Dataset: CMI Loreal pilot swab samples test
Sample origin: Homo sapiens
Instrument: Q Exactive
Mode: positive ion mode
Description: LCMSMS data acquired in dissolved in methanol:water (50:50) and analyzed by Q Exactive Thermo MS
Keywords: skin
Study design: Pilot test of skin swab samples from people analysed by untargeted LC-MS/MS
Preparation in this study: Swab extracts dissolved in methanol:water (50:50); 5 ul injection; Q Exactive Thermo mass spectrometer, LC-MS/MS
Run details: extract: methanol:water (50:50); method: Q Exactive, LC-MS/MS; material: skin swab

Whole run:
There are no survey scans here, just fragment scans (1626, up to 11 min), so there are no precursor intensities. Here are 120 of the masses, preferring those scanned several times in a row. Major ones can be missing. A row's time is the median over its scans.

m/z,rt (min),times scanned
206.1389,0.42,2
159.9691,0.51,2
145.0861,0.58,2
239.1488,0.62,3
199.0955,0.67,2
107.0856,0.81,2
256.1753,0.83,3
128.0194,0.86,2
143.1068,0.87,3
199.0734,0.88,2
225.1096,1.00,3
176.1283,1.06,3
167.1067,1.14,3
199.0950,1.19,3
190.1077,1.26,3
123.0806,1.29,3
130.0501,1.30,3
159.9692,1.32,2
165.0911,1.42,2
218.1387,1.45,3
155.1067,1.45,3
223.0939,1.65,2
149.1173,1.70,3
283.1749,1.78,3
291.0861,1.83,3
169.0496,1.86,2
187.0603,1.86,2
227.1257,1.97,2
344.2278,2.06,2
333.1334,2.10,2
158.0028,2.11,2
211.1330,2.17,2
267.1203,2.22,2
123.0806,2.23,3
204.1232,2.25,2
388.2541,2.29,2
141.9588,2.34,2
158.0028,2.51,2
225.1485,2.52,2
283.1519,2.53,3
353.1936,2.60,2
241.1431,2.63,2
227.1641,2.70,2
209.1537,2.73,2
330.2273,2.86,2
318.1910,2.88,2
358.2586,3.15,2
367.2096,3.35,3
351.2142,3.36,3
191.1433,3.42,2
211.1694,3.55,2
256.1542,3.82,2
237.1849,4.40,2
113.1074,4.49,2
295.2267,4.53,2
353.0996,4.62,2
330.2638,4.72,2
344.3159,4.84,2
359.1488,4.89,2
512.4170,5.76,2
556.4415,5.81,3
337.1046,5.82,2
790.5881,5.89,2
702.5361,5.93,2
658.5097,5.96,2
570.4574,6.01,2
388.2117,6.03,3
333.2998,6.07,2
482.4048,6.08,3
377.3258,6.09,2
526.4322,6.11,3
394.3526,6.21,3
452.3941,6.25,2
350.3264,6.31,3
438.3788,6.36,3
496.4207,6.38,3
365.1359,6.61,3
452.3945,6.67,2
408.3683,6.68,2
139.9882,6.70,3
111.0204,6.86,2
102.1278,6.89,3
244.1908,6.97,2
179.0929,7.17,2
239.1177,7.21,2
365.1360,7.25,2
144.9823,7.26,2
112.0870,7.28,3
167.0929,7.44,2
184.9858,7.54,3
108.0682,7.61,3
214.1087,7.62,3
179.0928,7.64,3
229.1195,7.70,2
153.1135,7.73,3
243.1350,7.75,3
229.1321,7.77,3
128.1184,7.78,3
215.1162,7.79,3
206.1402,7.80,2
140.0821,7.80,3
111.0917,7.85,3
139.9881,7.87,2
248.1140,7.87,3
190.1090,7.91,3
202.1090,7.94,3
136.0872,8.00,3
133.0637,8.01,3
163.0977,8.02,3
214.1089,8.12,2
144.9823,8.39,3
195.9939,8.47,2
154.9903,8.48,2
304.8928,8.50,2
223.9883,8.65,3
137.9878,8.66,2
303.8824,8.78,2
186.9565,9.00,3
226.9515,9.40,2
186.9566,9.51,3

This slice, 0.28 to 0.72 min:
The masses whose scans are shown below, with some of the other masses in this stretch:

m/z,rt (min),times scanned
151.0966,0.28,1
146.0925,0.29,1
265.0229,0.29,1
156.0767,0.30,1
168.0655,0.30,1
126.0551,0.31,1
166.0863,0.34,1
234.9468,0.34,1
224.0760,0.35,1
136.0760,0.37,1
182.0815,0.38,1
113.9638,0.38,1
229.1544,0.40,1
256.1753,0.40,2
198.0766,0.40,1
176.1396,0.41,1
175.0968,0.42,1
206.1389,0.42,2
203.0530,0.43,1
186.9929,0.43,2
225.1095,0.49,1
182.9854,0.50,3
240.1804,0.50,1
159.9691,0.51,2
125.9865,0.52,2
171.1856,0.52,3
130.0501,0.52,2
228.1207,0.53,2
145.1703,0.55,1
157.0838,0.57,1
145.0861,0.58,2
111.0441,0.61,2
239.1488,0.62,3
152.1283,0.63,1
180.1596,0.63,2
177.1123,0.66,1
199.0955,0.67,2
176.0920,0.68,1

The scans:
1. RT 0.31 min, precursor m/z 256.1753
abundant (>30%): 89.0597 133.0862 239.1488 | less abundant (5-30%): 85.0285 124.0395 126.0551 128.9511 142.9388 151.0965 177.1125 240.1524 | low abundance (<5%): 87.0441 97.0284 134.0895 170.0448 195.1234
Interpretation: Likely pentaethylene glycol, OCCOCCOCCOCCOCCO (C10H22O6, [M+NH4]+). Estimated probability 0.87. Likely class: Organooxygen compounds.
Candidates for C10H22O6 [M+NH4]+, with the chance of each: pentaethylene glycol, OCCOCCOCCOCCOCCO, p=87%; other, p=13%

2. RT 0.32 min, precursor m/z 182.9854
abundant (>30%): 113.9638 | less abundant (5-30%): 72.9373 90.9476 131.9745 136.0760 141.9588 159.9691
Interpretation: Reads as inorganic or metal-containing ion. Estimated probability 0.80.

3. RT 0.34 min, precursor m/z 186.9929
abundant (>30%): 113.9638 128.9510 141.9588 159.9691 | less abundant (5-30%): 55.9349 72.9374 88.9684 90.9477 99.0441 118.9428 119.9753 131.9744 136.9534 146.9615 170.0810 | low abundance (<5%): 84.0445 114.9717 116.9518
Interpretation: Reads as inorganic or metal-containing ion. Estimated probability 0.80.

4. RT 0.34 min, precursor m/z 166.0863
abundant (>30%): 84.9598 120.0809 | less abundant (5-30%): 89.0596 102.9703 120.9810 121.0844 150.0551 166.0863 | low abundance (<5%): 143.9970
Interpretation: Likely Phenylalanine, NC(Cc1ccccc1)C(=O)O (C9H11NO2, [M+H]+).

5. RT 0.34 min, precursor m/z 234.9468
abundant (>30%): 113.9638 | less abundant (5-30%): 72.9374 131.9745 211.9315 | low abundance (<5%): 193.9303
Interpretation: Reads as inorganic or metal-containing ion. Estimated probability 0.80.

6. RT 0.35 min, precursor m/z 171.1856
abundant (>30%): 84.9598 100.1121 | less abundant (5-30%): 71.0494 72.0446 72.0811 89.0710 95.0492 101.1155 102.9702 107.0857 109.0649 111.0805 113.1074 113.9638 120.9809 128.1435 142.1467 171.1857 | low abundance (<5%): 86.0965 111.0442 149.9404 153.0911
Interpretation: C10H23N2+; most likely C10H22N2 as [M+H]+. No structure assigned. Estimated probability 0.83.

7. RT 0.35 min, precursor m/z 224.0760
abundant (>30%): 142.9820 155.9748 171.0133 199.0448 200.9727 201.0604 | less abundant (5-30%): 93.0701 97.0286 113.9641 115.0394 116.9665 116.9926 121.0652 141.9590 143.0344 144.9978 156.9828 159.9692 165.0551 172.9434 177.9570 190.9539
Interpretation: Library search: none. Formula: undetermined. Small ions: 121.0652 C8H9O+, 115.0394 C5H7O3+, 97.0286 C5H5O2+, 93.0701 C7H9+.

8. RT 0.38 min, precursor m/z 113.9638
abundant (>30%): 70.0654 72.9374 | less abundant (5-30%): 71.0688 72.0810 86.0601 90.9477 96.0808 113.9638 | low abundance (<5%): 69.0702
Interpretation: Reads as iron adduct ion (FeC2H4NO+). This scan alone may not settle the call. Estimated probability 0.95.

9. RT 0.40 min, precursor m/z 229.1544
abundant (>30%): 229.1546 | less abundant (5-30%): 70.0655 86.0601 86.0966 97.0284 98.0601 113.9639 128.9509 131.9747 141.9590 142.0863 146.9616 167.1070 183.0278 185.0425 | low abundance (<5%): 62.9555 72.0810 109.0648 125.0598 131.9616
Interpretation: Best ion formula, uncertain: C11H21N2O3+. This scan alone may not settle the call.

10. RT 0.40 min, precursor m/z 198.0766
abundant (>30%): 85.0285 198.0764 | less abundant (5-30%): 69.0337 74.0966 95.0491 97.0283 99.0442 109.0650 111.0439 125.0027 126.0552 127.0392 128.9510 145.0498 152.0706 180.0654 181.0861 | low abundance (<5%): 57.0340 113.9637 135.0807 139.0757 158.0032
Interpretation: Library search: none. Formula: undetermined. Mass differences fit H2O to 180.0654, CH2O2 to 152.0706, C5H7NO3 to 69.0337. Small ions: 152.0706 C8H10NO2+, 145.0498 C6H9O4+, 127.0392 C6H7O3+, 126.0552 C6H8NO2+, 85.0285 C4H5O2+.

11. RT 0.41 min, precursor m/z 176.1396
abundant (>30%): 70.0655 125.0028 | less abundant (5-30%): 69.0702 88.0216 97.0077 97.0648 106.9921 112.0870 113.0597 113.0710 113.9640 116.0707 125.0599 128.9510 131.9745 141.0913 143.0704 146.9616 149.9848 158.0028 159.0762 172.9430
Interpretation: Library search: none. Formula: undetermined. Small ions: 116.0707 C5H10NO2+, 70.0655 C4H8N+, 69.0702 C5H9+.

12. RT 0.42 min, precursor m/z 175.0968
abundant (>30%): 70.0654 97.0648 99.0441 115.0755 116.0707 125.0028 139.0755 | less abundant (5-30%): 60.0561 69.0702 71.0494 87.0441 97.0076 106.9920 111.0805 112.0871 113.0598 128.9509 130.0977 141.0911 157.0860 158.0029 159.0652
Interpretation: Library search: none. Formula: undetermined. Mass differences fit H2O to 157.0860, 2 H2O to 139.0755, C2H4O2 to 115.0755, CH2O2 + H2O to 111.0805. Small ions: 116.0707 C5H10NO2+, 115.0755 C6H11O2+, 99.0441 C5H7O2+, 97.0648 C6H9O+, 70.0654 C4H8N+.

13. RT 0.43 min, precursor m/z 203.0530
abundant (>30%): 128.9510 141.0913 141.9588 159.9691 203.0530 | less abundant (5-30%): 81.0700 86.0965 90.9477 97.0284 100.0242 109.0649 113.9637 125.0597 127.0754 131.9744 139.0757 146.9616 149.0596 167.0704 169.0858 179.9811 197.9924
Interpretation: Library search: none. Formula: undetermined. Small ions: 125.0597 C7H9O2+, 97.0284 C5H5O2+.

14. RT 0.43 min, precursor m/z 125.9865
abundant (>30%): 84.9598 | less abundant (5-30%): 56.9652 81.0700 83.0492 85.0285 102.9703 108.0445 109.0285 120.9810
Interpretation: Reads as calcium adduct ion (CaC3H4NO2+). Estimated probability 0.65.

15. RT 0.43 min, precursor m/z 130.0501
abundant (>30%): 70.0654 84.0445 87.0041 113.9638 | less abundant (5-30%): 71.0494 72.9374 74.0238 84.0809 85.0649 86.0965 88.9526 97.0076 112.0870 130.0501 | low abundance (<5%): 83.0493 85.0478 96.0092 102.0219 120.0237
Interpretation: C5H8NO3+; most likely C5H7NO3 as [M+H]+. No structure assigned. Estimated probability 0.77.
Candidates, with the chance of each: Pyroglutamic acid, O=C1CCC(C(=O)O)N1 as [M+H]+, p=13%; 4-hydroxy-2,3-dihydro-1H-pyrrole-2-carboxylic acid, O=C(O)C1CC(O)=CN1 as [M+H]+, p=12%; glutamic acid, NC(CCC(=O)O)C(=O)O as [M+H-H2O]+, p=9%; other, p=66%

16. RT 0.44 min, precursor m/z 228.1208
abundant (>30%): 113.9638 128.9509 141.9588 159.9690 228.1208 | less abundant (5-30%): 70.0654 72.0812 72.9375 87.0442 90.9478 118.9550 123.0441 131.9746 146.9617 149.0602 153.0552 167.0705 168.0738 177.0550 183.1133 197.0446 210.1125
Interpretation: The ion is C9H19NNaO4+. Another ion of the same compound would help confirm this. Much of the strong signal is not assigned to this ion.

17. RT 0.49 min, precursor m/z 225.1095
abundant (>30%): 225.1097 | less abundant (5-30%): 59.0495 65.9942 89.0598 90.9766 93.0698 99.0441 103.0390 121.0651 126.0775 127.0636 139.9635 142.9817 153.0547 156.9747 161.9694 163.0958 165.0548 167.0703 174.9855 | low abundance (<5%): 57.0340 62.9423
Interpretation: The ion is C10H18NaO4+. Another ion of the same compound would help confirm this.

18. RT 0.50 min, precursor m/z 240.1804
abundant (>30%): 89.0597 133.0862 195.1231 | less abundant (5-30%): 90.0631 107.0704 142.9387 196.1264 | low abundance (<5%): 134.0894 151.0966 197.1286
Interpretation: Best ion formula, uncertain: C10H26NO5+. This spectrum alone may not be enough to confirm it. Estimated probability 0.82.
Candidates for C10H22O5 [M+NH4]+, with the chance of each: 3,6,9,12-Tetraoxatetradecan-1-ol, CCOCCOCCOCCOCCO, p=36%; other, p=64%

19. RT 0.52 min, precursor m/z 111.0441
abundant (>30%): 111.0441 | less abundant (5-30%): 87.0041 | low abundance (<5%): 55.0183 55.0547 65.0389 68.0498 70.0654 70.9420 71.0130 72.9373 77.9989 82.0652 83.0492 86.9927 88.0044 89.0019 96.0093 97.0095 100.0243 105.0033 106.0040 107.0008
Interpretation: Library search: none. Formula: undetermined. Small ions: 83.0492 C5H7O+, 71.0130 C3H3O2+, 65.0389 C5H5+, 55.0547 C4H7+, 55.0183 C3H3O+.

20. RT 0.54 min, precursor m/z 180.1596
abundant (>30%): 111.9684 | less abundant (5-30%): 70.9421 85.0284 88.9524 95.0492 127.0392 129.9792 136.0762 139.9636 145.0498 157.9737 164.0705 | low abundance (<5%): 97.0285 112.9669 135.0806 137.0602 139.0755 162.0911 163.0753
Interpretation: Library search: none. Formula: undetermined.

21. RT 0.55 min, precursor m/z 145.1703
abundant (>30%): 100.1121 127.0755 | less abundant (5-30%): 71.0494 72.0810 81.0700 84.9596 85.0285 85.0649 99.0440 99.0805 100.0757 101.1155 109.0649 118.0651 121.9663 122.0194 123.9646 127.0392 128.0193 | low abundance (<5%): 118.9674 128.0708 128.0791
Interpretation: C8H21N2+; most likely C8H20N2 as [M+H]+. No structure assigned. Much of the strong signal is not assigned to this ion.

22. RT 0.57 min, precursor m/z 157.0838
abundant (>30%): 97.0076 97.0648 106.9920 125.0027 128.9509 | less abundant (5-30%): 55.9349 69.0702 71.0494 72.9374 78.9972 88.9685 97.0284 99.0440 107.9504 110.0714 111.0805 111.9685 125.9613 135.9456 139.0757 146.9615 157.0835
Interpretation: Best ion formula, uncertain: C6H14NaO3+. This spectrum alone may not be enough to confirm it. Much of the strong signal is not assigned to this ion.

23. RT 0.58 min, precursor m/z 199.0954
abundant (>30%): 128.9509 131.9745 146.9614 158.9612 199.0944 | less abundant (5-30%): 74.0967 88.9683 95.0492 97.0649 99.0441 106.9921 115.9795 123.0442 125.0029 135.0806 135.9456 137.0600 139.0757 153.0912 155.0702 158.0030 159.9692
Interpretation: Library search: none. Formula: undetermined. Mass differences fit CH2O2 to 153.0912, CH2O2 + H2O to 135.0806. Small ions: 155.0702 C8H11O3+, 139.0757 C8H11O2+, 135.0806 C9H11O+, 99.0441 C5H7O2+, 95.0492 C6H7O+.

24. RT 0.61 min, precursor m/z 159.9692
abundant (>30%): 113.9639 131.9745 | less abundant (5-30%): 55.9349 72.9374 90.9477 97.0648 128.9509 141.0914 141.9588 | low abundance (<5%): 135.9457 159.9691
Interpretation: Reads as inorganic or metal-containing ion. Estimated probability 0.80.

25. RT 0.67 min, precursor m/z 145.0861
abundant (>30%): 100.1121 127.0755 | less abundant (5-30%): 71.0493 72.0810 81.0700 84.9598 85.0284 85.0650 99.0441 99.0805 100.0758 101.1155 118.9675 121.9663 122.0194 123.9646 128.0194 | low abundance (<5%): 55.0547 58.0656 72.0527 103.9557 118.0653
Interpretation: C7H13O3+; most likely C7H12O3 as [M+H]+. No structure assigned. Much of the strong signal is not assigned to this ion.

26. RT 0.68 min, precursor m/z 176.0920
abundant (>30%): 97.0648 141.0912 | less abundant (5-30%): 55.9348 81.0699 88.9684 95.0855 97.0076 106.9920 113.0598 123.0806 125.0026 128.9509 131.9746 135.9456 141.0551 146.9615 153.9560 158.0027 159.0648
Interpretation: The ion is C7H14NO4+. Much of the strong signal is not assigned to this ion.

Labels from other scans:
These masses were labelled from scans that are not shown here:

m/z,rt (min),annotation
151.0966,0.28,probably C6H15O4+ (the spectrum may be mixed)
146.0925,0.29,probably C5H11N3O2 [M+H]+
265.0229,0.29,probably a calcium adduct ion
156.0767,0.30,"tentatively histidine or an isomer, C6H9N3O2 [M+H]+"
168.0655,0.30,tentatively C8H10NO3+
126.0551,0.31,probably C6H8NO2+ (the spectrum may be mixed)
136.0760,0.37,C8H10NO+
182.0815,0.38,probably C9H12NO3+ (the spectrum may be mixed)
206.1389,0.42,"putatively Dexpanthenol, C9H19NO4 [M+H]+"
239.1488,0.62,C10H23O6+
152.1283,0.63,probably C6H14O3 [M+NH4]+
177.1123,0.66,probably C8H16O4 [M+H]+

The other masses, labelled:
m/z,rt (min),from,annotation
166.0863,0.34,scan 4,"likely Phenylalanine, C9H11NO2 [M+H]+"
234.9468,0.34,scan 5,probably an inorganic or metal-containing ion
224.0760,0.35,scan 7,unassigned
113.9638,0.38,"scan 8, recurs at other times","probably an iron adduct ion (perhaps background, or a peak's tail)"
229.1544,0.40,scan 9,tentatively C11H21N2O3+
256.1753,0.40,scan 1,"likely pentaethylene glycol, C10H22O6 [M+NH4]+, usually a lab contaminant"
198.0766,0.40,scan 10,unassigned
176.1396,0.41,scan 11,unassigned
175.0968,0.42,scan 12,unassigned
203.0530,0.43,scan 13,unassigned
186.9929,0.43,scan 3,probably an inorganic or metal-containing ion
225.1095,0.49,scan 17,probably C10H18NaO4+
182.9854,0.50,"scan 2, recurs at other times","probably an inorganic or metal-containing ion (perhaps background, or a peak's tail)"
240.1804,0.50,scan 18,tentatively C10H26NO5+
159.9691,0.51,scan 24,probably an inorganic or metal-containing ion
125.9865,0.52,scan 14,probably a calcium adduct ion
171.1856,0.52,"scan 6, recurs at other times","probably C10H22N2 [M+H]+ (perhaps background, or a peak's tail)"
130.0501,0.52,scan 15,probably C5H7NO3 [M+H]+
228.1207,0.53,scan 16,probably C9H19NNaO4+ (the spectrum may be mixed)
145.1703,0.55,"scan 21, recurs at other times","probably C8H20N2 [M+H]+ (the spectrum may be mixed) (perhaps background, or a peak's tail)"
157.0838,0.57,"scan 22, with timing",probably [M+Na]+ of the molecule that gives 152.1283 (C6H14O3)
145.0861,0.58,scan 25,probably C7H12O3 [M+H]+ (the spectrum may be mixed)
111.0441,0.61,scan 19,unassigned
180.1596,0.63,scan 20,unassigned
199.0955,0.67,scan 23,unassigned
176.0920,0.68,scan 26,probably C7H14NO4+ (the spectrum may be mixed)

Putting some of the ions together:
- At 0.63 min, 2 masses probably come from one molecule, C6H14O3: 152.1283 [M+NH4]+ and 157.0838 [M+Na]+.